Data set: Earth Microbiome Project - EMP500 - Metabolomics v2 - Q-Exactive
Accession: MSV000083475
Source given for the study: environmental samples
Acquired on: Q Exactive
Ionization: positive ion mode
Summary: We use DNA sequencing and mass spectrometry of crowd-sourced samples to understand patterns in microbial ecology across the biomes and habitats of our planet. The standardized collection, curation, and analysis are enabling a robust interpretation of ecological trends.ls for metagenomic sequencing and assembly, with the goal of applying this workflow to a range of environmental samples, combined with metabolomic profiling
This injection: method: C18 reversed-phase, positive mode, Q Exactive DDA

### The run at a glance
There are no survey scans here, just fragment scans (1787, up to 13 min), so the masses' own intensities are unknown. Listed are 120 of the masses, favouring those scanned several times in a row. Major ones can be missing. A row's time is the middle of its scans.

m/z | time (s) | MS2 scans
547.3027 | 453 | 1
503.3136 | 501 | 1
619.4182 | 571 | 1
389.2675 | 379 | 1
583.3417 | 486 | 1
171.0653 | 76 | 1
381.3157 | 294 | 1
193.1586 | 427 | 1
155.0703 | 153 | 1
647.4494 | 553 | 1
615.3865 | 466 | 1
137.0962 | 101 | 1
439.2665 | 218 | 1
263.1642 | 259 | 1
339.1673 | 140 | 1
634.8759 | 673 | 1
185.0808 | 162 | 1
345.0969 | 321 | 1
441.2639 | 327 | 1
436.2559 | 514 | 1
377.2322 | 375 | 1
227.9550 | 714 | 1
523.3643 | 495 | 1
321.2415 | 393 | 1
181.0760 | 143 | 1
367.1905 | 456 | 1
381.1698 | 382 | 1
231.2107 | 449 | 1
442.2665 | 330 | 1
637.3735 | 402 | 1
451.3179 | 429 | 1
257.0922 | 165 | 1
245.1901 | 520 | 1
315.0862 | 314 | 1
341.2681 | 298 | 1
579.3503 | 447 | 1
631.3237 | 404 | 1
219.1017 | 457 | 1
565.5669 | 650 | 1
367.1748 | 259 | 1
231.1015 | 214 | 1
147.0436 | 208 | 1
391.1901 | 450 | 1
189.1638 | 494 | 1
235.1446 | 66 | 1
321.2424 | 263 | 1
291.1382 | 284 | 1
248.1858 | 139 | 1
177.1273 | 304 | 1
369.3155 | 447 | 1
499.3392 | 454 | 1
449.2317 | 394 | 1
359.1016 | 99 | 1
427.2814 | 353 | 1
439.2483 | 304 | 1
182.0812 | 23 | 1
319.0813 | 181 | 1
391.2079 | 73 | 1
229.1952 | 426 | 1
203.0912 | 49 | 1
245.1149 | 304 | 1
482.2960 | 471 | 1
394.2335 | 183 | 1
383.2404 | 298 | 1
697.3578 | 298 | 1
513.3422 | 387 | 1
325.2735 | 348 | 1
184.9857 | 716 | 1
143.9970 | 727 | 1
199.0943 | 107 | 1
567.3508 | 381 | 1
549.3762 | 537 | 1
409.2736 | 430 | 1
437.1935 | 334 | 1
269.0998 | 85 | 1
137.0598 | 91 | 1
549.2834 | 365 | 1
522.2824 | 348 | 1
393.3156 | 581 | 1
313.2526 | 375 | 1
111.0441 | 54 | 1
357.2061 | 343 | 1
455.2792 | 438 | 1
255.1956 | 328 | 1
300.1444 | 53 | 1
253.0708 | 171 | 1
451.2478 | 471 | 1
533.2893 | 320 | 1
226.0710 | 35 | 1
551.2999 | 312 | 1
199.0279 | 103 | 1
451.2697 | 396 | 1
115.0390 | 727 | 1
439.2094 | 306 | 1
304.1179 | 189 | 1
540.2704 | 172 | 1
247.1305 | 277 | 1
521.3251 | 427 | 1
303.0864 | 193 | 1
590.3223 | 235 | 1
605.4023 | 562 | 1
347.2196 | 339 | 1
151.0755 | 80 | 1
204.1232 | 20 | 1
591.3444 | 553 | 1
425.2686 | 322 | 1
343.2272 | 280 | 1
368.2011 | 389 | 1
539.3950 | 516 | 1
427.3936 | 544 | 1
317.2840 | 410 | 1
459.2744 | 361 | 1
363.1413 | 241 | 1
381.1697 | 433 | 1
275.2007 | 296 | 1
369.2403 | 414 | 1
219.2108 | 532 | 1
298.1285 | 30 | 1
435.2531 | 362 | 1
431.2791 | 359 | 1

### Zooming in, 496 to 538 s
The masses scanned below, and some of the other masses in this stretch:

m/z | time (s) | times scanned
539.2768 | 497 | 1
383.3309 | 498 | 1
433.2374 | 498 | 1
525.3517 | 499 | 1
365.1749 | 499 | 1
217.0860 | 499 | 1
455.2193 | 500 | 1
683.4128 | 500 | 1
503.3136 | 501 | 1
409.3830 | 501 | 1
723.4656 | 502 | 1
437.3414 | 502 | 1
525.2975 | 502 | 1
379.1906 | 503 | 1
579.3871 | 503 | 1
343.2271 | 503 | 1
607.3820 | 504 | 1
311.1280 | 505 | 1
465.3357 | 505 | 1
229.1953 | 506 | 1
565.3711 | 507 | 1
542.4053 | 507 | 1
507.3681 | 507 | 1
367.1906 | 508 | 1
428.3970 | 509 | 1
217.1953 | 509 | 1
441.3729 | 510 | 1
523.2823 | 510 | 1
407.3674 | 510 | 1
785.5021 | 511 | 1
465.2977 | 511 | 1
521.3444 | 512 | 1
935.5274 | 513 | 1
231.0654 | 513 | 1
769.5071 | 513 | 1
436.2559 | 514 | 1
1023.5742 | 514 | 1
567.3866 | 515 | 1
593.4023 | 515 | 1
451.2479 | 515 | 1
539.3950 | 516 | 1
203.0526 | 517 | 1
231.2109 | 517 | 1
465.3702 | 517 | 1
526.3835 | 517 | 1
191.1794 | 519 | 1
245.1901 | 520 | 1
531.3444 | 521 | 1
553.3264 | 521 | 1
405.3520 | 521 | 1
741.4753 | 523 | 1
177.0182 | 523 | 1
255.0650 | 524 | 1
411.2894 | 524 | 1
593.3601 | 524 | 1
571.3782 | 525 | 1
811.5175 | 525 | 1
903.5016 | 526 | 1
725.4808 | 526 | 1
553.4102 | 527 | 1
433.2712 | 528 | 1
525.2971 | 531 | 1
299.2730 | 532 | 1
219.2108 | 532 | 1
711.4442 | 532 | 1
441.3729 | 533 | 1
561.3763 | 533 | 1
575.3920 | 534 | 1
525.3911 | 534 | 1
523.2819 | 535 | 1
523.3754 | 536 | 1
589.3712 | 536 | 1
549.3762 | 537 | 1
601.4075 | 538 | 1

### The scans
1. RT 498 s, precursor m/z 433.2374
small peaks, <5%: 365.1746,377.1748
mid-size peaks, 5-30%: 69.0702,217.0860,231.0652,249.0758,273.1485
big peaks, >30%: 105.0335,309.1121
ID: C28H33O4+; most likely C28H32O4 as [M+H]+. No structure assigned. Likely class: Benzene and substituted derivatives.
Peak assignments: 69.0702 C5H9+ | 105.0335 C7H5O+ | 217.0860 C13H13O3+ | 231.0652 C13H11O4+ | 273.1485 C17H21O3+ | 309.1121 C19H17O4+
Possible structures for C28H32O4 [M+H]+ (probability): C=C(C)C(CC=C(C)C)Cc1c(O)c2c(c(C(=O)c3ccccc3)c1O)OC(C)(C)C=C2 (in silico), p=4% | CC(C)=CCCC(C)=CCc1c(O)c2c(c(C(=O)c3ccccc3)c1O)OC(C)(C)C=C2 (in silico), p=4% | CC(C)=CCCC(C)=CCc1c(O)c(C(=O)c2ccccc2)c(O)c2c1OC(C)(C)C=C2 (in silico), p=3% | something else, p=89%

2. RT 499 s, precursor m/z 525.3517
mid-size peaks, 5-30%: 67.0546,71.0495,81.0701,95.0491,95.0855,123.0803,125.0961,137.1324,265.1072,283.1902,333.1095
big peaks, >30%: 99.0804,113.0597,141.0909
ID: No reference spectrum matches. Formula candidates: C28H49N2O7+, score 0.09. Small ions: 141.0909 C8H13O2+, 137.1324 C10H17+, 125.0961 C8H13O+, 123.0803 C8H11O+, 113.0597 C6H9O2+, 99.0804 C6H11O+, 95.0855 C7H11+, 95.0491 C6H7O+, 81.0701 C6H9+, 71.0495 C4H7O+, 67.0546 C5H7+.

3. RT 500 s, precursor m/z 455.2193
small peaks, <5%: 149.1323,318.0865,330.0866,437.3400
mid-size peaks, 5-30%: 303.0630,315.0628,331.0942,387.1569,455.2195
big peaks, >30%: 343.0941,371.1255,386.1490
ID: C28H32NaO4+; most likely C28H32O4 as [M+Na]+. No structure assigned.
Peak assignments: 303.0630 C17H12NaO4+ | 315.0628 C18H12NaO4+ | 331.0942 C19H16NaO4+ | 343.0941 C20H16NaO4+ | 371.1255 C22H20NaO4+ loss of C6H12 | 386.1490 C23H23NaO4+• | 387.1569 C23H24NaO4+ loss of C5H8 | 455.2195 C28H32NaO4+ (precursor)
Possible structures for C28H32O4 [M+Na]+ (probability): CC(C)=CCC1(CC=C(C)C)C(O)=C(C(=O)c2ccccc2)C(=O)C2=C1OC(C)(C)C=C2, p=46% | CC(C)=CCOc1cccc2c(=O)c3c(OCC=C(C)C)c(CC=C(C)C)ccc3oc12, p=3% | something else, p=51%

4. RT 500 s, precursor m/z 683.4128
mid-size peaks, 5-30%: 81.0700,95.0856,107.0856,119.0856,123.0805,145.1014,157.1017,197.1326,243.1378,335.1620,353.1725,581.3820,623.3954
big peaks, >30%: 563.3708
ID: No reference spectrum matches. Formula candidates: C33H64O12P+, score 0.48; C38H60NaO9+, score 0.17. Small ions: 145.1014 C11H13+, 123.0805 C8H11O+, 119.0856 C9H11+, 107.0856 C8H11+, 95.0856 C7H11+, 81.0700 C6H9+.

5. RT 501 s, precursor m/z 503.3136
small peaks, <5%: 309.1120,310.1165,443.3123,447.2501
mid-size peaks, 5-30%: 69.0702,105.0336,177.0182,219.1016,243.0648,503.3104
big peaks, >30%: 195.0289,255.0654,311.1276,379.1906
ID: Tentative composition C33H43O4+.
Peak assignments: 69.0702 C5H9+ | 105.0336 C7H5O+ | 177.0182 C9H5O4+ | 219.1016 C13H15O3+ | 243.0648 C14H11O4+ | 255.0654 C15H11O4+ | 311.1276 C19H19O4+ | 379.1906 C24H27O4+ | 503.3104 C33H43O4+ (precursor)

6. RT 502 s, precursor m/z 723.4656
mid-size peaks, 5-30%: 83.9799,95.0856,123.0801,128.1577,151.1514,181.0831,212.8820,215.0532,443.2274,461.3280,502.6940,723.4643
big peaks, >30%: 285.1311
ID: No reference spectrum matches. No confident formula. Small ions: 123.0801 C8H11O+, 95.0856 C7H11+.

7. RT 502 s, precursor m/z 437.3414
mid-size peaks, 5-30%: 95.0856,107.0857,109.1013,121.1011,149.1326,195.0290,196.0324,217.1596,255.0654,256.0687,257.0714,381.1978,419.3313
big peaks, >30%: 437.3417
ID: The ion is C30H45O2+. Likely class: Prenol lipids.
Peak assignments: 95.0856 C7H11+ | 107.0857 C8H11+ | 109.1013 C8H13+ | 149.1326 C11H17+ | 217.1596 C15H21O+ | 419.3313 C30H43O+ loss of H2O | 437.3417 C30H45O2+ (precursor)

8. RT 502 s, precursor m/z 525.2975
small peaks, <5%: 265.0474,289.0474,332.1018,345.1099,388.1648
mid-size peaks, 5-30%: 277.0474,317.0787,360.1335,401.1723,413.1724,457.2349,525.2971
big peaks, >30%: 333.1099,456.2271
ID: C33H42NaO4+; most likely C33H42O4 as [M+Na]+. No structure assigned.
Peak assignments: 265.0474 C14H10NaO4+ | 277.0474 C15H10NaO4+ | 317.0787 C18H14NaO4+ | 333.1099 C19H18NaO4+ | 345.1099 C20H18NaO4+ | 401.1723 C24H26NaO4+ | 413.1724 C25H26NaO4+ | 456.2271 C28H33NaO4+• | 457.2349 C28H34NaO4+ loss of C5H8 | 525.2971 C33H42NaO4+ (precursor)

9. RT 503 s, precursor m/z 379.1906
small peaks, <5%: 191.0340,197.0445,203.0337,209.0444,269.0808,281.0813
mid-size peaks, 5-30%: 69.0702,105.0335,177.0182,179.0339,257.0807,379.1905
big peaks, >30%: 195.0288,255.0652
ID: Tentative composition C24H27O4+.
Peak assignments: 69.0702 C5H9+ | 105.0335 C7H5O+ | 177.0182 C9H5O4+ | 179.0339 C9H7O4+ | 191.0340 C10H7O4+ | 255.0652 C15H11O4+ | 257.0807 C15H13O4+ | 269.0808 C16H13O4+ | 379.1905 C24H27O4+ (precursor)

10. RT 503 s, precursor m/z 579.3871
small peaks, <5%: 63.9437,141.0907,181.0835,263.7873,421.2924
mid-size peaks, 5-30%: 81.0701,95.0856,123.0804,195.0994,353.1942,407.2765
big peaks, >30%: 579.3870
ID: Tentative composition C31H56NaO8+.
Peak assignments: 81.0701 C6H9+ | 95.0856 C7H11+ | 123.0804 C8H11O+ | 141.0907 C8H13O2+ | 181.0835 C8H14NaO3+ | 195.0994 C9H16NaO3+ | 353.1942 C17H30NaO6+ | 407.2765 C22H40NaO5+ | 421.2924 C23H42NaO5+ | 579.3870 C31H56NaO8+ (precursor)

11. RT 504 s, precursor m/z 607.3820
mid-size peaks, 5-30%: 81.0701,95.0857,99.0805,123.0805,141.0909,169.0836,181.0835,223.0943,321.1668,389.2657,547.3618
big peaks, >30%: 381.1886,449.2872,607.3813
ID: Tentative composition C32H56NaO9+. Another ion of the same compound would help confirm this.
Peak assignments: 81.0701 C6H9+ | 95.0857 C7H11+ | 99.0805 C6H11O+ | 123.0805 C8H11O+ | 141.0909 C8H13O2+ | 169.0836 C7H14NaO3+ | 181.0835 C8H14NaO3+ | 223.0943 C10H16NaO4+ | 321.1668 C16H26NaO5+ | 381.1886 C18H30NaO7+ | 389.2657 C22H38NaO4+ | 449.2872 C24H42NaO6+ | 547.3618 C30H52NaO7+ loss of C2H4O2 | 607.3813 C32H56NaO9+ (precursor)

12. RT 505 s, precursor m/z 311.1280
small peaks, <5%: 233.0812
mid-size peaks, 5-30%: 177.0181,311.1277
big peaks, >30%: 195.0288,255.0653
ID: The ion is C19H19O4+. May be an in-source fragment.

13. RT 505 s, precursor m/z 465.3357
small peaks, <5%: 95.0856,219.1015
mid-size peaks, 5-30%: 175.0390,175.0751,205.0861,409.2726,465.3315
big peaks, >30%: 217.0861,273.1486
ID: Tentative composition C29H46NaO3+. Another ion of the same compound would help confirm this.
Peak assignments: 175.0390 C10H7O3+ | 175.0751 C11H11O2+ | 205.0861 C12H13O3+ | 217.0861 C13H13O3+ | 273.1486 C17H21O3+ | 409.2726 C25H38NaO3+ loss of C4H8 | 465.3315 C29H46NaO3+ (precursor)

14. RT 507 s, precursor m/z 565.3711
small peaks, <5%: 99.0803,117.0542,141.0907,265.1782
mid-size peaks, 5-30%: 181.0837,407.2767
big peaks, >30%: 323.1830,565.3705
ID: C30H54NaO8+; most likely C30H54O8 as [M+Na]+. No structure assigned.
Peak assignments: 117.0542 C5H9O3+ | 141.0907 C8H13O2+ | 181.0837 C8H14NaO3+ | 265.1782 C14H26NaO3+ | 323.1830 C16H28NaO5+ | 407.2767 C22H40NaO5+ | 565.3705 C30H54NaO8+ (precursor)

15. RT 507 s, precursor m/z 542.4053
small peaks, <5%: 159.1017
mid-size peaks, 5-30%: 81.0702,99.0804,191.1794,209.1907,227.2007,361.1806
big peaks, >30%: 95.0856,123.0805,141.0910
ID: Tentative composition C30H56NO7+.
Peak assignments: 81.0702 C6H9+ | 95.0856 C7H11+ | 99.0804 C6H11O+ | 123.0805 C8H11O+ | 141.0910 C8H13O2+ | 159.1017 C8H15O3+ | 191.1794 C14H23+ | 209.1907 C14H25O+ | 227.2007 C14H27O2+

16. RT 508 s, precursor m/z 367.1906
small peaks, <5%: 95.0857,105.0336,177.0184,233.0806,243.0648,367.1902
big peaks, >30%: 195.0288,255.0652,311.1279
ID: [M+H]+ of C23H26O4; a weak lead is Clusiaphenone B, CC(C)=CCc1c(O)c(CC=C(C)C)c(O)c(C(=O)c2ccccc2)c1O or something close to it. Likely class: Benzene and substituted derivatives.
Peak assignments: 177.0184 C9H5O4+ | 255.0652 C15H11O4+ | 311.1279 C19H19O4+ loss of C4H8 | 367.1902 C23H27O4+ (precursor)
Possible structures for C23H26O4 [M+H]+ (probability): Clusiaphenone B, CC(C)=CCc1c(O)c(CC=C(C)C)c(O)c(C(=O)c2ccccc2)c1O, p=27% | something else, p=73%

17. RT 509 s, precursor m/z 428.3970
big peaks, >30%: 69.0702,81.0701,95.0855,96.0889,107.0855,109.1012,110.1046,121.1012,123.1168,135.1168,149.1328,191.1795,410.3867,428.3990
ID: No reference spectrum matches. No confident formula. Precursor loses H2O to 410.3867. Small ions: 149.1328 C11H17+, 123.1168 C9H15+, 109.1012 C8H13+, 107.0855 C8H11+, 95.0855 C7H11+, 81.0701 C6H9+, 69.0702 C5H9+.

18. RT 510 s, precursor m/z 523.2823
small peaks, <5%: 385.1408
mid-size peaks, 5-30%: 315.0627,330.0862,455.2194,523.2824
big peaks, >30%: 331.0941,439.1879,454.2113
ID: C33H40NaO4+; most likely C33H40O4 as [M+Na]+. No structure assigned.
Peak assignments: 315.0627 C18H12NaO4+ | 330.0862 C19H15NaO4+• | 331.0941 C19H16NaO4+ | 439.1879 C27H28NaO4+ loss of C6H12 | 454.2113 C28H31NaO4+• | 455.2194 C28H32NaO4+ loss of C5H8 | 523.2824 C33H40NaO4+ (precursor)
Possible structures for C33H40O4 [M+Na]+ (probability): CC(C)=CCC1CC2(CC=C(C)C)C(=O)C3=C(OC(C)(C)C=C3)C(C(=O)c3ccccc3)(C2=O)C1(C)C, p=9% | CC(C)=CCCC(C)=CCC1(CC=C(C)C)C(O)=C(C(=O)c2ccccc2)C(=O)C2=C1OC(C)(C)C=C2 (in silico), p=7% | C=C(C)C1CC23CC(CC=C(C)C)C(C)(C)C(CC=C(C)C)(C(=O)C(C(=O)c4ccccc4)=C2O1)C3=O, p=4% | CC(C)=CCC1CC2(CC=C(C)C)C(=O)c3c(oc4ccccc4c3=O)C(CC=C(C)C)(C2=O)C1(C)C (in silico), p=3% | something else, p=77%

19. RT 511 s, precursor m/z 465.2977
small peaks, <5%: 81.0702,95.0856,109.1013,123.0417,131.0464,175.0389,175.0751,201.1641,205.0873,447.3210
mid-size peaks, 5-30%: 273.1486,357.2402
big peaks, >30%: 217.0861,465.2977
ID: Tentative composition C28H42NaO4+. Another ion of the same compound would help confirm this.
Peak assignments: 81.0702 C6H9+ | 95.0856 C7H11+ | 109.1013 C8H13+ | 123.0417 C5H8NaO2+ | 175.0389 C10H7O3+ | 175.0751 C11H11O2+ | 201.1641 C15H21+ | 217.0861 C13H13O3+ | 273.1486 C17H21O3+ | 357.2402 C21H34NaO3+ | 465.2977 C28H42NaO4+ (precursor)

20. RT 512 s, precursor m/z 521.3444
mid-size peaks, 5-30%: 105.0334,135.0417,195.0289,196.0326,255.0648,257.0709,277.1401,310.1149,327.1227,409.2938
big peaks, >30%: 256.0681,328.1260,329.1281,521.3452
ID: Tentative composition C28H50NaO7+. This scan alone may not settle the call.

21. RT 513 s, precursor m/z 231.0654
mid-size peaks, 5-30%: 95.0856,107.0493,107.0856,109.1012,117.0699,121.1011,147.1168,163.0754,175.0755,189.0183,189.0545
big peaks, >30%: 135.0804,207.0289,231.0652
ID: The ion is C13H11O4+.

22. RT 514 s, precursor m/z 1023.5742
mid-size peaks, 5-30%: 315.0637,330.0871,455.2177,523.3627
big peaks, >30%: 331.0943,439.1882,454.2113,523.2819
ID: Elutes with scan 18, and the two masses fit one molecule, C33H40O4, as [M+Na]+ there and [2M+Na]+ here. The ion is then C66H80NaO8+.
Peak assignments: 315.0637 C18H12NaO4+ | 330.0871 C19H15NaO4+• | 331.0943 C19H16NaO4+ | 439.1882 C27H28NaO4+ | 454.2113 C28H31NaO4+•

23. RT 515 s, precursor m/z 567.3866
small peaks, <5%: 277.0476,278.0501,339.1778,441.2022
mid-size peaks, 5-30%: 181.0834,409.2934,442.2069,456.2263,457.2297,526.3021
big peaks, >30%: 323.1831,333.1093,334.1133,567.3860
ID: Tentative composition C30H56NaO8+. Another ion of the same compound would help confirm this.

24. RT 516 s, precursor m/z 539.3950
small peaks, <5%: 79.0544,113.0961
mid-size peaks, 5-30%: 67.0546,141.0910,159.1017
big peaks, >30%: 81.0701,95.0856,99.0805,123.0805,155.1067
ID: Tentative composition C31H55O7+. This scan alone may not settle the call.
Peak assignments: 67.0546 C5H7+ | 79.0544 C6H7+ | 81.0701 C6H9+ | 95.0856 C7H11+ | 99.0805 C6H11O+ | 123.0805 C8H11O+ | 141.0910 C8H13O2+ | 155.1067 C9H15O2+ | 159.1017 C8H15O3+

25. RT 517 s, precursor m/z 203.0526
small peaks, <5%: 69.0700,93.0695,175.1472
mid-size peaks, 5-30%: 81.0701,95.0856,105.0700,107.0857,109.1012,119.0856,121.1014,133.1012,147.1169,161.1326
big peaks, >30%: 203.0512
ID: Tentative composition C6H12NaO6+. This spectrum alone may not be enough to confirm it.

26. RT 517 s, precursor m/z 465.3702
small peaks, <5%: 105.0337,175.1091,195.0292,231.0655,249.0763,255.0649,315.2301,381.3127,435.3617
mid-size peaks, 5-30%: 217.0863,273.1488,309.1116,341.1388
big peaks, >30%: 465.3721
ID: The ion is C30H50NaO2+. Another ion of the same compound would help confirm this.

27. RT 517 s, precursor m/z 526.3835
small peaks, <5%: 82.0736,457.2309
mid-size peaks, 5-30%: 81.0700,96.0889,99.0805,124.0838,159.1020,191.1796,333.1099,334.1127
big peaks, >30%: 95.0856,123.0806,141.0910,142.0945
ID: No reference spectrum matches. No confident formula. Small ions: 159.1020 C8H15O3+, 141.0910 C8H13O2+, 123.0806 C8H11O+, 99.0805 C6H11O+, 95.0856 C7H11+, 81.0700 C6H9+.

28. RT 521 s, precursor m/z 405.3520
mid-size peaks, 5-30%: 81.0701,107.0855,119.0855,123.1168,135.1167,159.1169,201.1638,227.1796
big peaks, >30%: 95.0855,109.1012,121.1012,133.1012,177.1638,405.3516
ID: The ion is C30H45+.
Peak assignments: 81.0701 C6H9+ | 95.0855 C7H11+ | 107.0855 C8H11+ | 109.1012 C8H13+ | 119.0855 C9H11+ | 123.1168 C9H15+ | 159.1169 C12H15+ | 177.1638 C13H21+ | 201.1638 C15H21+ | 227.1796 C17H23+ | 405.3516 C30H45+ (precursor)

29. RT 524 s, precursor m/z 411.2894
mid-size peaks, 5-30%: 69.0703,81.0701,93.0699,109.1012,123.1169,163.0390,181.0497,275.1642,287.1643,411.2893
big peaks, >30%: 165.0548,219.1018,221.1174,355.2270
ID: The ion is C27H39O3+.
Peak assignments: 69.0703 C5H9+ | 81.0701 C6H9+ | 93.0699 C7H9+ | 109.1012 C8H13+ | 123.1169 C9H15+ | 163.0390 C9H7O3+ | 165.0548 C9H9O3+ | 219.1018 C13H15O3+ | 221.1174 C13H17O3+ | 275.1642 C17H23O3+ | 287.1643 C18H23O3+ | 355.2270 C23H31O3+ loss of C4H8 | 411.2893 C27H39O3+ (precursor)

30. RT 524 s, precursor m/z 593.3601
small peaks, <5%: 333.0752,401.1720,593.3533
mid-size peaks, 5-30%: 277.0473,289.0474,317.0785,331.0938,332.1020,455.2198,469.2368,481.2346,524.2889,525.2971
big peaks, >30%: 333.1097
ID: C38H50NaO4+; most likely C38H50O4 as [M+Na]+. No structure assigned.
Peak assignments: 277.0473 C15H10NaO4+ | 289.0474 C16H10NaO4+ | 317.0785 C18H14NaO4+ | 331.0938 C19H16NaO4+ | 332.1020 C19H17NaO4+• | 333.1097 C19H18NaO4+ | 401.1720 C24H26NaO4+ | 455.2198 C28H32NaO4+ | 481.2346 C30H34NaO4+ | 524.2889 C33H41NaO4+• | 525.2971 C33H42NaO4+ loss of C5H8 | 593.3533 C38H50NaO4+ (precursor)
Possible structures for C38H50O4 [M+Na]+ (probability): 13,14-didehydoxyisogarcinol, CC(C)=CCC1CC23CC(CC=C(C)C)C(C)(C)C(CC=C(C)C)(C(=O)C(C(=O)c4ccccc4)=C2OC1(C)C)C3=O, p=6% | CC(C)=CCCC1(C)C(CC=C(C)C)CC2(CC=C(C)C)C(=O)C(CC=C(C)C)=C(O)C1(C(=O)c1ccccc1)C2=O (in silico), p=6% | CC(C)=CCCC1(C)C(CC=C(C)C)CC2(CC=C(C)C)C(=O)C1(CC=C(C)C)C(=O)C(C(=O)c1ccccc1)=C2O, p=6% | something else, p=82%

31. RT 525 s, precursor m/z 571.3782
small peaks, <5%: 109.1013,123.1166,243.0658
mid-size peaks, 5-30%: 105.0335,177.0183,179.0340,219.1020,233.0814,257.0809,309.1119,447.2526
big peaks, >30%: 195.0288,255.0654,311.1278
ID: Appears at about the same time as scan 30, and the two masses fit one molecule, C38H50O4, as [M+Na]+ there and [M+H]+ here. The ion is then C38H51O4+.
Peak assignments: 105.0335 C7H5O+ | 109.1013 C8H13+ | 177.0183 C9H5O4+ | 179.0340 C9H7O4+ | 219.1020 C13H15O3+ | 233.0814 C13H13O4+ | 243.0658 C14H11O4+ | 255.0654 C15H11O4+ | 257.0809 C15H13O4+ | 309.1119 C19H17O4+ | 311.1278 C19H19O4+ | 447.2526 C29H35O4+

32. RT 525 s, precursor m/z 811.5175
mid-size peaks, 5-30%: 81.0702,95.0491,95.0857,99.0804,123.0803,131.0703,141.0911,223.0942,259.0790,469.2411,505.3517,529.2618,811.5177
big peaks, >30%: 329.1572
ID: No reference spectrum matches. No confident formula. Small ions: 141.0911 C8H13O2+, 131.0703 C6H11O3+, 123.0803 C8H11O+, 99.0804 C6H11O+, 95.0857 C7H11+, 95.0491 C6H7O+, 81.0702 C6H9+.

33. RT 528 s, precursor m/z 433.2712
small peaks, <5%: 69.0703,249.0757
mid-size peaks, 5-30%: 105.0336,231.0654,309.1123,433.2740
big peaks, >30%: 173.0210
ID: The ion is C27H38NaO3+. Another ion of the same compound would help confirm this.
Peak assignments: 69.0703 C5H9+ | 105.0336 C7H5O+ | 173.0210 C8H6NaO3+ | 433.2740 C27H38NaO3+ (precursor)

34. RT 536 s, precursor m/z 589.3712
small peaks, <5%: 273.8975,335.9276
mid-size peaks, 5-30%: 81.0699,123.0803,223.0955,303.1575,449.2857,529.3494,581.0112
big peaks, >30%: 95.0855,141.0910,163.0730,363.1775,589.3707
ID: C32H54NaO8+; most likely C32H54O8 as [M+Na]+. No structure assigned.
Peak assignments: 81.0699 C6H9+ | 95.0855 C7H11+ | 123.0803 C8H11O+ | 141.0910 C8H13O2+ | 163.0730 C8H12NaO2+ | 303.1575 C16H24NaO4+ | 363.1775 C18H28NaO6+ | 529.3494 C30H50NaO6+ loss of C2H4O2 | 589.3707 C32H54NaO8+ (precursor)

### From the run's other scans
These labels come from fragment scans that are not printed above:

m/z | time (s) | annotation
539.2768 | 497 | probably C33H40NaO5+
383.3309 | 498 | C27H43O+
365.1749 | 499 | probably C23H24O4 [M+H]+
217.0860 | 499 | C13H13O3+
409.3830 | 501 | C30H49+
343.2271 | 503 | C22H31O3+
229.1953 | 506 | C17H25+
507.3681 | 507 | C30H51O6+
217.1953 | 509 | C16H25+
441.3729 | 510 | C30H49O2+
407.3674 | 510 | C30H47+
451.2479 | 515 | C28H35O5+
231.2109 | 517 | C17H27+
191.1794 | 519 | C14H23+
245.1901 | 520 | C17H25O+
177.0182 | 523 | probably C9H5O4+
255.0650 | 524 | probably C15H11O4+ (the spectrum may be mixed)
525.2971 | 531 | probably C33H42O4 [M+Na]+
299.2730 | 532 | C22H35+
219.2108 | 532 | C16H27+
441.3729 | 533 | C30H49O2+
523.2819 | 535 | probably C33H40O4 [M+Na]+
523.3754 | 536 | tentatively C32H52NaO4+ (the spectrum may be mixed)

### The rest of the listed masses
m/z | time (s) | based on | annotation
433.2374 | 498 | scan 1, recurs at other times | probably C28H32O4 [M+H]+ (perhaps background, or a peak's tail)
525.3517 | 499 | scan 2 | unknown
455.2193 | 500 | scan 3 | probably C28H32O4 [M+Na]+
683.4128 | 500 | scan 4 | unknown
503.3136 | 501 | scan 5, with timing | probably [M+H]+ of the molecule that gives 525.2975 (C33H42O4)
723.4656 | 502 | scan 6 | unknown
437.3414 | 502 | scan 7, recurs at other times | C30H45O2+ (perhaps background, or a peak's tail)
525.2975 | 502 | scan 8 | probably C33H42O4 [M+Na]+
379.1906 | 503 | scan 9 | tentatively C24H27O4+
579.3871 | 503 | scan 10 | tentatively C31H56NaO8+
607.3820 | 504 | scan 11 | tentatively C32H56NaO9+
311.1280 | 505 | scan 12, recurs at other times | probably C19H19O4+ (perhaps background, or a peak's tail)
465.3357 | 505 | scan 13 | tentatively C29H46NaO3+
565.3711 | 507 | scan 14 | probably C30H54O8 [M+Na]+
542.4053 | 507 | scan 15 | tentatively C30H56NO7+
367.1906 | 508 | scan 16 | tentatively Clusiaphenone B or an isomer, C23H26O4 [M+H]+
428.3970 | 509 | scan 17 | unknown
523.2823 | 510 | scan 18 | probably C33H40O4 [M+Na]+
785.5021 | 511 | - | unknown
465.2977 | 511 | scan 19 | tentatively C28H42NaO4+
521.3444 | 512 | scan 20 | tentatively C28H50NaO7+
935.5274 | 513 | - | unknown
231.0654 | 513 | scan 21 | probably C13H11O4+
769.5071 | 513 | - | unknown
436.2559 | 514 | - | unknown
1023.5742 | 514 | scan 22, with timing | probably [2M+Na]+ of the molecule that gives 523.2823 (C33H40O4)
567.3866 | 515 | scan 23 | tentatively C30H56NaO8+
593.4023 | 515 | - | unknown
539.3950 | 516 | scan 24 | tentatively C31H55O7+
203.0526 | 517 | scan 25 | tentatively C6H12NaO6+
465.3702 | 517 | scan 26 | probably C30H50NaO2+
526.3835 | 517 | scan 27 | unknown
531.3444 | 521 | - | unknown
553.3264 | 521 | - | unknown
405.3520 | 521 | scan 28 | C30H45+
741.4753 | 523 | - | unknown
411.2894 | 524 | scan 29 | C27H39O3+
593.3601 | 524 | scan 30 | probably C38H50O4 [M+Na]+
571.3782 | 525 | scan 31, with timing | probably [M+H]+ of the molecule that gives 593.3601 (C38H50O4)
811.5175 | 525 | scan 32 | unknown
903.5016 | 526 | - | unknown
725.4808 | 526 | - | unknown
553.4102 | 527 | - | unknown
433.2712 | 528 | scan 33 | probably C27H38NaO3+
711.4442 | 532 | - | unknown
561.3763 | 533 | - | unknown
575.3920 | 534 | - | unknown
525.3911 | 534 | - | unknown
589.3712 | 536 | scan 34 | probably C32H54O8 [M+Na]+
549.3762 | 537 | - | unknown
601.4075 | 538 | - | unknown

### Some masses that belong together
- At 502 s, 2 masses probably come from one molecule, C33H42O4: 525.2975 [M+Na]+ and 503.3136 [M+H]+.
- At 510 s, 2 masses probably come from one molecule, C33H40O4: 523.2823 [M+Na]+ and 1023.5742 [2M+Na]+.
- At 524 s, 2 masses probably come from one molecule, C38H50O4: 593.3601 [M+Na]+ and 571.3782 [M+H]+.